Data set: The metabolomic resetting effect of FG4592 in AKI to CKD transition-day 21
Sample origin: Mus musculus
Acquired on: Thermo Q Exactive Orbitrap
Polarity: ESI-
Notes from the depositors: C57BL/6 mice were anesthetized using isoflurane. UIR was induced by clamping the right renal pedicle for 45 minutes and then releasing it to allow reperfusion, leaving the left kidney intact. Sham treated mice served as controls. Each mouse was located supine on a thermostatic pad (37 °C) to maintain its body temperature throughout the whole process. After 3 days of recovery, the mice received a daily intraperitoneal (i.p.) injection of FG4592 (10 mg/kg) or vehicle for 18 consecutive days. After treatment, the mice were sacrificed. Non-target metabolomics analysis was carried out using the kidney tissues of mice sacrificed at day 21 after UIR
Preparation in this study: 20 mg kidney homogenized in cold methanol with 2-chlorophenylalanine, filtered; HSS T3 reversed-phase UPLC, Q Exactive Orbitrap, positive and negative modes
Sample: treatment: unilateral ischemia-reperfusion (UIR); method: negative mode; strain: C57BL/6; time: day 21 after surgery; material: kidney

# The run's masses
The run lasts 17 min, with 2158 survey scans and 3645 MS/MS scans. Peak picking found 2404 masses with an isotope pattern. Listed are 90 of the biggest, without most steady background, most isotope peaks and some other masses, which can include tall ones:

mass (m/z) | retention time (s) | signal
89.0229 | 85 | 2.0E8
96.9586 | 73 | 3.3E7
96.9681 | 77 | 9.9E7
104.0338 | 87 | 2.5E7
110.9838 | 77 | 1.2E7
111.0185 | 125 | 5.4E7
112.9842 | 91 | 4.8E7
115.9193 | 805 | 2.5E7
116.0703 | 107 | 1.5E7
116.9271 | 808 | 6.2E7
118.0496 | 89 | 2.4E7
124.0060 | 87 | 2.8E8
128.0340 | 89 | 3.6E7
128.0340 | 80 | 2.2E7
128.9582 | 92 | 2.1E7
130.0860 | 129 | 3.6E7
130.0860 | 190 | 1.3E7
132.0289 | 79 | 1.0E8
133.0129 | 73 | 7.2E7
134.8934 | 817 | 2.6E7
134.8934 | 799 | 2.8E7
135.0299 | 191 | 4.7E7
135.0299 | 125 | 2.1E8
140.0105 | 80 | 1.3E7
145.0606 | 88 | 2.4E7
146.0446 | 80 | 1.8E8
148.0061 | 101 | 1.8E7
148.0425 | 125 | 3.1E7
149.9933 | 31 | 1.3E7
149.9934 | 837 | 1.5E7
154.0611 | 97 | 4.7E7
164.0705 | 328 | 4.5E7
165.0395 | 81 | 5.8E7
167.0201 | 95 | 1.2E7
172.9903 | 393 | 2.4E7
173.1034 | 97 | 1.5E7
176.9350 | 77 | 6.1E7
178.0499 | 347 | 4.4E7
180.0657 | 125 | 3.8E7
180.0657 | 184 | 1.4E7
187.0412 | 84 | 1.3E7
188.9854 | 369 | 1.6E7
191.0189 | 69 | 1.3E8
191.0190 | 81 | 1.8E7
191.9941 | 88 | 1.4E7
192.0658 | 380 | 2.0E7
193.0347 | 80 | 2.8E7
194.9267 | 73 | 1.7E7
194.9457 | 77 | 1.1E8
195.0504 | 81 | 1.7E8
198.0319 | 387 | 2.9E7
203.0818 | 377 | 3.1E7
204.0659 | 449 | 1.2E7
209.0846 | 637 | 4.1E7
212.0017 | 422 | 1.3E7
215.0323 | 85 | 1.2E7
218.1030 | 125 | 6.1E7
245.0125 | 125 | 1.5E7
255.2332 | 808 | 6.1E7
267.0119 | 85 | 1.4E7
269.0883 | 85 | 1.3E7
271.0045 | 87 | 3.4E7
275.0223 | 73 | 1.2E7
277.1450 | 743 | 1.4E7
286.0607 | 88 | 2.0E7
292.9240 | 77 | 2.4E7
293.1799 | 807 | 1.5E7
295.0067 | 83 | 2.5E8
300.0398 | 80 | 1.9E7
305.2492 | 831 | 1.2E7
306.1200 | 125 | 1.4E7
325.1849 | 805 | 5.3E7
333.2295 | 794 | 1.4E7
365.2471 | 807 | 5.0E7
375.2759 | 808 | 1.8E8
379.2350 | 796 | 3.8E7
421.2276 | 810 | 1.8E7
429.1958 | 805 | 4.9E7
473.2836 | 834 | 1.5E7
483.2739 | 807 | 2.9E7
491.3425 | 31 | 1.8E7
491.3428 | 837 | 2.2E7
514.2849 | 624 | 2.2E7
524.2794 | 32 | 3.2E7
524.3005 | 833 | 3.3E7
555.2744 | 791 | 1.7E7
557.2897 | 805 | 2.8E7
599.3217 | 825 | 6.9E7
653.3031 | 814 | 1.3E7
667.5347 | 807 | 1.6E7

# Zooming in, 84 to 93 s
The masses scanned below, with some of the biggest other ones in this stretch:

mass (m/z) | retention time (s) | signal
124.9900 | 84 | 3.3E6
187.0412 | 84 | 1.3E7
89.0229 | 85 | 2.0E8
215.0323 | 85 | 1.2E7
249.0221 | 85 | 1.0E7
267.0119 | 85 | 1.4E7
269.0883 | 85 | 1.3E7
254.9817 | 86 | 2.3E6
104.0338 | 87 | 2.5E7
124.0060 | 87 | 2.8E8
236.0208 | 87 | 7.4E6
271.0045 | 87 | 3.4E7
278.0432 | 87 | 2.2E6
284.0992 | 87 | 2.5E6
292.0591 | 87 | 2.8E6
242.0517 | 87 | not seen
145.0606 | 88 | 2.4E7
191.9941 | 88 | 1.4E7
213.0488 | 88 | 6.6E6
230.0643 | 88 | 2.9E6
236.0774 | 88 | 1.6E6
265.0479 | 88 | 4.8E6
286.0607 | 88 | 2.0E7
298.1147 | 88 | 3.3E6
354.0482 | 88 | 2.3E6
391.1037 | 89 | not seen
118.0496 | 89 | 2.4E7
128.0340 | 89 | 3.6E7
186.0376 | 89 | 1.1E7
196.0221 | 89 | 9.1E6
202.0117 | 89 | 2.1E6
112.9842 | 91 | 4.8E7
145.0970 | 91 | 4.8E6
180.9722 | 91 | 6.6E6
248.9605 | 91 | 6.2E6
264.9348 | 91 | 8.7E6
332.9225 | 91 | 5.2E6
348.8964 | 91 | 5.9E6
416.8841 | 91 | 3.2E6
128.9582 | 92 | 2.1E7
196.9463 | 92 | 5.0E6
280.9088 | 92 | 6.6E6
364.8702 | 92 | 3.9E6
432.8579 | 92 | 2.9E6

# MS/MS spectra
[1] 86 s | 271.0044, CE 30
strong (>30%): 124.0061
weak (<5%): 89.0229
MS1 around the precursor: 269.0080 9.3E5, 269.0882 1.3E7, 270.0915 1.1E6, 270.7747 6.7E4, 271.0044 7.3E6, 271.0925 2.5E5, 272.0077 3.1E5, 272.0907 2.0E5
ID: Ion formula probably C4H12N2NaO6S2-. Another ion of the same compound would help confirm this. (p = 0.82).
Peak formulas, by exact mass:
- m/z 124.0061 C2H6NO3S- (loss of C2H6NNaO3S)

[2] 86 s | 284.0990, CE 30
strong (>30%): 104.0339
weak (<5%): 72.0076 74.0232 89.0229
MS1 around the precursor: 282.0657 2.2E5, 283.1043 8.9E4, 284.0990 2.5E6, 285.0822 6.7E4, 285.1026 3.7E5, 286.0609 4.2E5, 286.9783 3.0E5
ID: Likely formula C9H19NO9 ([M-H]-, ion C9H18NO9-). (p = 0.84). Likely class: Carboxylic acids and derivatives.
Peak formulas, by exact mass:
- m/z 104.0339 C3H6NO3- (loss of C6H12O6)
Structure candidates, most likely first:
- NC(CO)C(=O)OC(O)C(O)C(O)C(O)C(O)CO as [M-H]- (in silico), p=0.16
- NC(CO)C(=O)OCC(O)C(O)C(O)CO as [M+HCOO]-, p=0.07
- something else, p=0.77

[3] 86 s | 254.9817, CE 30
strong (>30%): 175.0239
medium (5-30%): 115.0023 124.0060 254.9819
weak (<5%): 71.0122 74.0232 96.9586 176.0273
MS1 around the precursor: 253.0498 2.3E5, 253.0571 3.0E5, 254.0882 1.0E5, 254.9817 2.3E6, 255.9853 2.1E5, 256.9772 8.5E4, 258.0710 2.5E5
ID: Likely formula C6H8O9S ([M-H]-, ion C6H7O9S-). (p = 0.97).
Peak formulas, by exact mass:
- m/z 254.9819 C6H7O9S- (precursor)
- m/z 175.0239 C6H7O6- (loss of SO3)
- m/z 115.0023 C4H3O4- (loss of C2H4O5S)
Structure candidates for C6H8O9S [M-H]-, most likely first:
- ascorbic acid 2-sulfate, O=C1OC(C(O)CO)C(O)=C1OS(=O)(=O)O, p=0.26
- Ascorbic acid 3-sulfate, O=C1OC(C(O)CO)C(OS(=O)(=O)O)=C1O, p=0.08
- something else, p=0.66

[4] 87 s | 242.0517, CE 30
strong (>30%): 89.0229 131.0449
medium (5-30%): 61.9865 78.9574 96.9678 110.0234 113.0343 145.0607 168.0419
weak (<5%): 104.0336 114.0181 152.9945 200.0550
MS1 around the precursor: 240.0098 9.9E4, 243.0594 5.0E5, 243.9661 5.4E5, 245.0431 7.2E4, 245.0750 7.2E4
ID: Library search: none. No formula scored well. Small ions: 89.0229 C3H5O3-. Possible markers: 89.0229 (lactate).

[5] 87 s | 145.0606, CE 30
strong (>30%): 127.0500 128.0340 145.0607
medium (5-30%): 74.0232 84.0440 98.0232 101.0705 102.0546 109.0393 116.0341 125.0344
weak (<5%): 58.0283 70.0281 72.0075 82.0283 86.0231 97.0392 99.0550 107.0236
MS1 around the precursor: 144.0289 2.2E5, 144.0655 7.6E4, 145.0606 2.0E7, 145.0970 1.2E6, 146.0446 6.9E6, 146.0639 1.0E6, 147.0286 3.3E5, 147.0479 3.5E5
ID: The ion is C5H9N2O3-. (p = 0.92).
Peak formulas, by exact mass:
- m/z 145.0607 C5H9N2O3- (precursor)
- m/z 128.0340 C5H6NO3- (loss of NH3)
- m/z 127.0500 C5H7N2O2- (loss of H2O)
- m/z 116.0341 C4H6NO3- (loss of CH3N)
- m/z 109.0393 C5H5N2O- (loss of 2 H2O)
- m/z 102.0546 C4H8NO2- (loss of HNCO)
- m/z 101.0705 C4H9N2O- (loss of CO2)
- m/z 98.0232 C4H4NO2- (loss of CH5NO)
- m/z 97.0392 C4H5N2O- (loss of CH4O2)
- m/z 84.0440 C4H6NO- (loss of CH3NO2)
- m/z 82.0283 C4H4NO- (loss of CH5NO2)
- m/z 74.0232 C2H4NO2- (loss of C3H5NO)
- m/z 72.0075 C2H2NO2- (loss of C3H7NO)
- m/z 58.0283 C2H4NO- (loss of C3H5NO2)

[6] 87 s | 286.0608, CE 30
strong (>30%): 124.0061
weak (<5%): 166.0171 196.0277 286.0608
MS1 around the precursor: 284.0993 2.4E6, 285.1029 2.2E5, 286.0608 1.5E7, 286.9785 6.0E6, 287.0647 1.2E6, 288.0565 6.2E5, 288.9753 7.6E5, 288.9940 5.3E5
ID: Likely formula C8H17NO8S ([M-H]-, ion C8H16NO8S-). (p = 0.99).
Peak formulas, by exact mass:
- m/z 124.0061 C2H6NO3S- (loss of C6H10O5)

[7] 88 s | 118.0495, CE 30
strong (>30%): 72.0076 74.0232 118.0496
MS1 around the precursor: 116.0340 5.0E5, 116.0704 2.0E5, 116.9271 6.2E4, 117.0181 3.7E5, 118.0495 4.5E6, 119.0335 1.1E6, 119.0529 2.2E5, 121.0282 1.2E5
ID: Likely threonine, CC(O)C(N)C(=O)O (C4H9NO3, [M-H]-). (p = 0.86).
Peak formulas, by exact mass:
- m/z 118.0496 C4H8NO3- (precursor)
- m/z 74.0232 C2H4NO2- glycinate
- m/z 72.0076 C2H2NO2- (loss of C2H6O)
Structure candidates for C4H9NO3 [M-H]-, most likely first:
- threonine, CC(O)C(N)C(=O)O, p=0.86
- 2,3-dihydroxybutanamide, CC(O)C(O)C(N)=O, p=0.06
- something else, p=0.08

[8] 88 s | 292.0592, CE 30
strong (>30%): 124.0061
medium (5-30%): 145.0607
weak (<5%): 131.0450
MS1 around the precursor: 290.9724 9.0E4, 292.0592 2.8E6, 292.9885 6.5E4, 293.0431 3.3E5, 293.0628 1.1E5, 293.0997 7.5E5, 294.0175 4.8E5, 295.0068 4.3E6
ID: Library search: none. Candidate ion formulas, none certain: C9H14N3O6S-, score 0.60. Top candidate: [M-H]- of C9H15N3O6S. Under C9H14N3O6S-: fragments: 145.0607 C5H9N2O3-, 124.0061 C2H6NO3S-.

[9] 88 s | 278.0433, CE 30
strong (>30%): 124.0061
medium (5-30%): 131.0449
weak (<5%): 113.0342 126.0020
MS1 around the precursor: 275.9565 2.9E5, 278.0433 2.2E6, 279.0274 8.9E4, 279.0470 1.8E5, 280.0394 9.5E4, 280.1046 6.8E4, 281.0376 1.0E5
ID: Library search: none. Candidate ion formulas, none certain: C8H12N3O6S-, score 0.61. Top candidate: [M-H]- of C8H13N3O6S. Under C8H12N3O6S-: fragment formulas: 131.0449 C4H7N2O3-, 124.0061 C2H6NO3S-.

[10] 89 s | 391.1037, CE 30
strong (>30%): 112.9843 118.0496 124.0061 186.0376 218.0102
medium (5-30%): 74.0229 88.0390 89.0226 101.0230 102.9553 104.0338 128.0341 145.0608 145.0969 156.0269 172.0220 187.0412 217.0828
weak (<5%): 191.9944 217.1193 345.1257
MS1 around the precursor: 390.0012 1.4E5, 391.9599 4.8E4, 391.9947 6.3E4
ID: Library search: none. No formula scored well. Small ions: 118.0496 C4H8NO3-, 104.0338 C3H6NO3-, 89.0226 C3H5O3-, 88.0390 C3H6NO2-, 74.0229 C2H4NO2-.

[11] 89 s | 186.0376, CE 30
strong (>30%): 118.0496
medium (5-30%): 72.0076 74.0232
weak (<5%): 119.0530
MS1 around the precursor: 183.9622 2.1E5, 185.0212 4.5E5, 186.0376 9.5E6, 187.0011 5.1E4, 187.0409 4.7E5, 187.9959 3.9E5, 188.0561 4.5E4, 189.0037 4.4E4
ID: Comes out with scan 7, and the two masses fit one molecule, C4H9NO3, as [M-H]- there and [M-H+HCOONa]- here. Likely threonine, CC(O)C(N)C(=O)O (C4H9NO3, [M-H+HCOONa]-). Another ion of the same compound would help confirm this. (p = 0.79).
Peak formulas, by exact mass:
- m/z 118.0496 C4H8NO3- (loss of CHNaO2)
- m/z 74.0232 C2H4NO2- glycinate

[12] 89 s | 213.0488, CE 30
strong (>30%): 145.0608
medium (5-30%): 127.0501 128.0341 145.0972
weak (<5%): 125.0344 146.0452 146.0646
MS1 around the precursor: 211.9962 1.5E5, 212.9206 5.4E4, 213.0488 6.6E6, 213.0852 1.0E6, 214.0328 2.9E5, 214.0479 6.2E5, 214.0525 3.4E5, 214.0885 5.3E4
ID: Likely formula C5H10N2O3 ([M-H+HCOONa]-, ion C6H10N2NaO5-). Another ion of the same compound would help confirm this. (p = 0.84).
Peak formulas, by exact mass:
- m/z 145.0608 C5H9N2O3- (loss of CHNaO2)
- m/z 128.0341 C5H6NO3- (loss of CH4NNaO2)
- m/z 127.0501 C5H7N2O2- (loss of CH3NaO3)

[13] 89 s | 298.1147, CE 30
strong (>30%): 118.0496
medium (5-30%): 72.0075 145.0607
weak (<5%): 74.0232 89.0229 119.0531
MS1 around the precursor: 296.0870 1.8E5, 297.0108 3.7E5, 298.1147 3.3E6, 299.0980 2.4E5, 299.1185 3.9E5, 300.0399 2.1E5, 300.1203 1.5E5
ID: Likely formula C9H19NO7 ([M+HCOO]-, ion C10H20NO9-). (p = 0.74).
Peak formulas, by exact mass:
- m/z 118.0496 C4H8NO3- (loss of C6H12O6)
- m/z 74.0232 C2H4NO2-
- m/z 72.0075 C2H2NO2-
Structure candidates for C9H19NO7 [M+HCOO]-, most likely first:
- CC(O)C(N)C(=O)OCC(O)C(O)C(O)CO (in silico), p=0.16
- something else, p=0.84

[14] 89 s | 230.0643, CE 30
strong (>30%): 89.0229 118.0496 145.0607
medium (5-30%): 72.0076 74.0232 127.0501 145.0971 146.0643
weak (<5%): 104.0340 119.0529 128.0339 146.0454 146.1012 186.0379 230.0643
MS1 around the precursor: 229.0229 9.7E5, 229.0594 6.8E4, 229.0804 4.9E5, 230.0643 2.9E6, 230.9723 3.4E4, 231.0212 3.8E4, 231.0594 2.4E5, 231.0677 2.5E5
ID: Ion formula probably C7H13NNaO6-. Another ion of the same compound would help confirm this. (p = 0.58).
Peak formulas, by exact mass:
- m/z 230.0643 C7H13NNaO6- (precursor)
- m/z 118.0496 C4H8NO3- (loss of C3H5NaO3)
- m/z 89.0229 C3H5O3- (loss of C4H8NNaO3)
- m/z 74.0232 C2H4NO2- (loss of C5H9NaO4)

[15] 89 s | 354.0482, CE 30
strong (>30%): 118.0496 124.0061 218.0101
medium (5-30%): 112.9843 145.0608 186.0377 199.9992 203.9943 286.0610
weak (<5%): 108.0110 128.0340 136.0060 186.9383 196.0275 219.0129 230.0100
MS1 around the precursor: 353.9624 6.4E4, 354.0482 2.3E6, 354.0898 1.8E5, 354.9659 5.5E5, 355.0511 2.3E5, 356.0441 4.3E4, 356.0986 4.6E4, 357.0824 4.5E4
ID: Appears at about the same time as scan 6, and together they fit one molecule, C8H17NO8S, as [M-H]- there and [M-H+HCOONa]- here. That would make the ion C9H17NNaO10S-.
Peak formulas, by exact mass:
- m/z 128.0340 C5H6NO3-
- m/z 124.0061 C2H6NO3S-
- m/z 118.0496 C4H8NO3-
- m/z 112.9843 C2H2NaO4-

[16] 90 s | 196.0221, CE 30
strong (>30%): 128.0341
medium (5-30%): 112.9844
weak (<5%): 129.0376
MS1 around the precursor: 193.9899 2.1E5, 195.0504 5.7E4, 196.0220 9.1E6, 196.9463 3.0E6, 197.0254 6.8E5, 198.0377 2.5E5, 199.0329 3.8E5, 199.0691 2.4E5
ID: Ion formula probably C8H6NO5-. (p = 0.70).
Structure candidates, most likely first:
- (2-nitrophenoxy)acetic acid, O=C(O)COc1ccccc1[N+](=O)[O-] as [M-H]-, p=0.13
- 2-Nitrobenzaldehyde, O=Cc1ccccc1[N+](=O)[O-] as [M+HCOO]-, p=0.04
- something else, p=0.83

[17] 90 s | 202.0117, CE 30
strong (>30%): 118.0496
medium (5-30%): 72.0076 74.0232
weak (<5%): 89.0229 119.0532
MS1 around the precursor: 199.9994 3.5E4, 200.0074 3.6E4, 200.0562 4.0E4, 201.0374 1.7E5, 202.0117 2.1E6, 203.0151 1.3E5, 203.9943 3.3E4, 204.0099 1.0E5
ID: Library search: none. No formula scored well. Small ions: 74.0232 C2H4NO2-, 72.0076 C2H2NO2-.

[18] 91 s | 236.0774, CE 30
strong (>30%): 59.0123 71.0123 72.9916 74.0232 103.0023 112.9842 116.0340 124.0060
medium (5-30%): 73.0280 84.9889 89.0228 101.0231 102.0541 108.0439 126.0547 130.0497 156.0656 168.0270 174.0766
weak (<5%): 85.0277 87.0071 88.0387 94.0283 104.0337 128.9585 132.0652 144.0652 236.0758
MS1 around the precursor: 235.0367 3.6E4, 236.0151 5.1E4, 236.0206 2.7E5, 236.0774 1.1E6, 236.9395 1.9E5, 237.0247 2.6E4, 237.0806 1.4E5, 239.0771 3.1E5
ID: The ion is C8H14NO7-. (p = 0.93).
Peak formulas, by exact mass:
- m/z 236.0758 C8H14NO7- (precursor)
- m/z 174.0766 C7H12NO4- (loss of CH2O3)
- m/z 168.0270 C7H6NO4-
- m/z 156.0656 C7H10NO3- (loss of CH4O4)
- m/z 130.0497 C5H8NO3- (loss of C3H6O4)
- m/z 126.0547 C6H8NO2- (loss of C2H6O5)
- m/z 116.0340 C4H6NO3- (loss of C4H8O4)
- m/z 108.0439 C6H6NO-
- m/z 104.0337 C3H6NO3- (loss of C5H8O4)
- m/z 103.0023 C3H3O4- (loss of C5H11NO3)
- m/z 102.0541 C4H8NO2- (loss of C4H6O5)
- m/z 101.0231 C4H5O3- (loss of C4H9NO4)
- m/z 94.0283 C5H4NO-
- m/z 89.0228 C3H5O3- (loss of C5H9NO4)
- m/z 88.0387 C3H6NO2- (loss of C5H8O5)
- m/z 85.0277 C4H5O2- (loss of C4H9NO5)
- m/z 74.0232 C2H4NO2- (loss of C6H10O5)
- m/z 73.0280 C3H5O2- (loss of C5H9NO5)
- m/z 72.9916 C2HO3- (loss of C6H13NO4)
- m/z 71.0123 C3H3O2- (loss of C5H11NO5)
- m/z 59.0123 C2H3O2- (loss of C6H11NO5)

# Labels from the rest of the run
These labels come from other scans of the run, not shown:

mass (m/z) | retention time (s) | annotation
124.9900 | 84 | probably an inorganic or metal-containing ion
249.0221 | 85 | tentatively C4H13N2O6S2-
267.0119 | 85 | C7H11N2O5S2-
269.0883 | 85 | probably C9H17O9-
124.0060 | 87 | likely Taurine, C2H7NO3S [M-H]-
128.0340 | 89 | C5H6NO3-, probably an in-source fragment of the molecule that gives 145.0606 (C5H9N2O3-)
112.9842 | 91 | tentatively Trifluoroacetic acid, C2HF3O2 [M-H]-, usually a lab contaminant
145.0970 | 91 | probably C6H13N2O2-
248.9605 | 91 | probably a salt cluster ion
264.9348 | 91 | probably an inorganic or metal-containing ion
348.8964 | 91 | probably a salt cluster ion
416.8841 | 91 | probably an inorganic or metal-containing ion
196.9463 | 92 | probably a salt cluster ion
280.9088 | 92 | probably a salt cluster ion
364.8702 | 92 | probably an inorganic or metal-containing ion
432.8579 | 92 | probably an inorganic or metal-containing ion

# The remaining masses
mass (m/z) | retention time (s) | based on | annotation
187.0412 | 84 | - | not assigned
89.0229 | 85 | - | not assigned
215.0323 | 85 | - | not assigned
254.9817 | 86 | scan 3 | probably C6H8O9S [M-H]-
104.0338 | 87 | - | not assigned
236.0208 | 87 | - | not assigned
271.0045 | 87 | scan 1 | tentatively C4H12N2NaO6S2-
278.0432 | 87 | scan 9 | not assigned
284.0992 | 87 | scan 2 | probably C9H19NO9 [M-H]-
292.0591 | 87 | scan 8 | not assigned
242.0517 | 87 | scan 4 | not assigned
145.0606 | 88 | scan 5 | C5H9N2O3-
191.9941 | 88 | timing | probably [M-H+HCOONa]- of the molecule that gives 124.0060 (likely Taurine)
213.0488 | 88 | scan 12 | probably C5H10N2O3 [M-H+HCOONa]-
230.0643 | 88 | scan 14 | tentatively C7H13NNaO6-
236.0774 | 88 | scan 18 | C8H14NO7-
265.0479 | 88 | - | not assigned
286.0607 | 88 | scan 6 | probably C8H17NO8S [M-H]-
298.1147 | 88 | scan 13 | probably C9H19NO7 [M+HCOO]-
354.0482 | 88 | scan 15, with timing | probably [M-H+HCOONa]- of the molecule that gives 286.0607 (C8H17NO8S)
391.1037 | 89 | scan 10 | not assigned
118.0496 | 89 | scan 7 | likely threonine, C4H9NO3 [M-H]-
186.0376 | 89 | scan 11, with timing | probably [M-H+HCOONa]- of the molecule that gives 118.0496 (likely threonine)
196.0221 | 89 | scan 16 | tentatively C8H6NO5-
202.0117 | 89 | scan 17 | not assigned
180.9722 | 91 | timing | probably [M-H+HCOONa]- of the molecule that gives 112.9842 (tentatively Trifluoroacetic acid), usually a lab contaminant
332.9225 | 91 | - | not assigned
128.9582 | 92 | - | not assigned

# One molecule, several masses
- At 87 s, 2 masses probably come from one molecule, likely Taurine (C2H7NO3S): 124.0060 [M-H]- and 191.9941 [M-H+HCOONa]-.
- At 88 s, 2 masses probably come from one molecule, C8H17NO8S: 286.0607 [M-H]- and 354.0482 [M-H+HCOONa]-.
- At 89 s, 2 masses probably come from one molecule, likely threonine (C4H9NO3): 118.0496 [M-H]- and 186.0376 [M-H+HCOONa]-.
- At 91 s, 2 masses probably come from one molecule, tentatively Trifluoroacetic acid (C2HF3O2), usually a lab contaminant: 112.9842 [M-H]- and 180.9722 [M-H+HCOONa]-.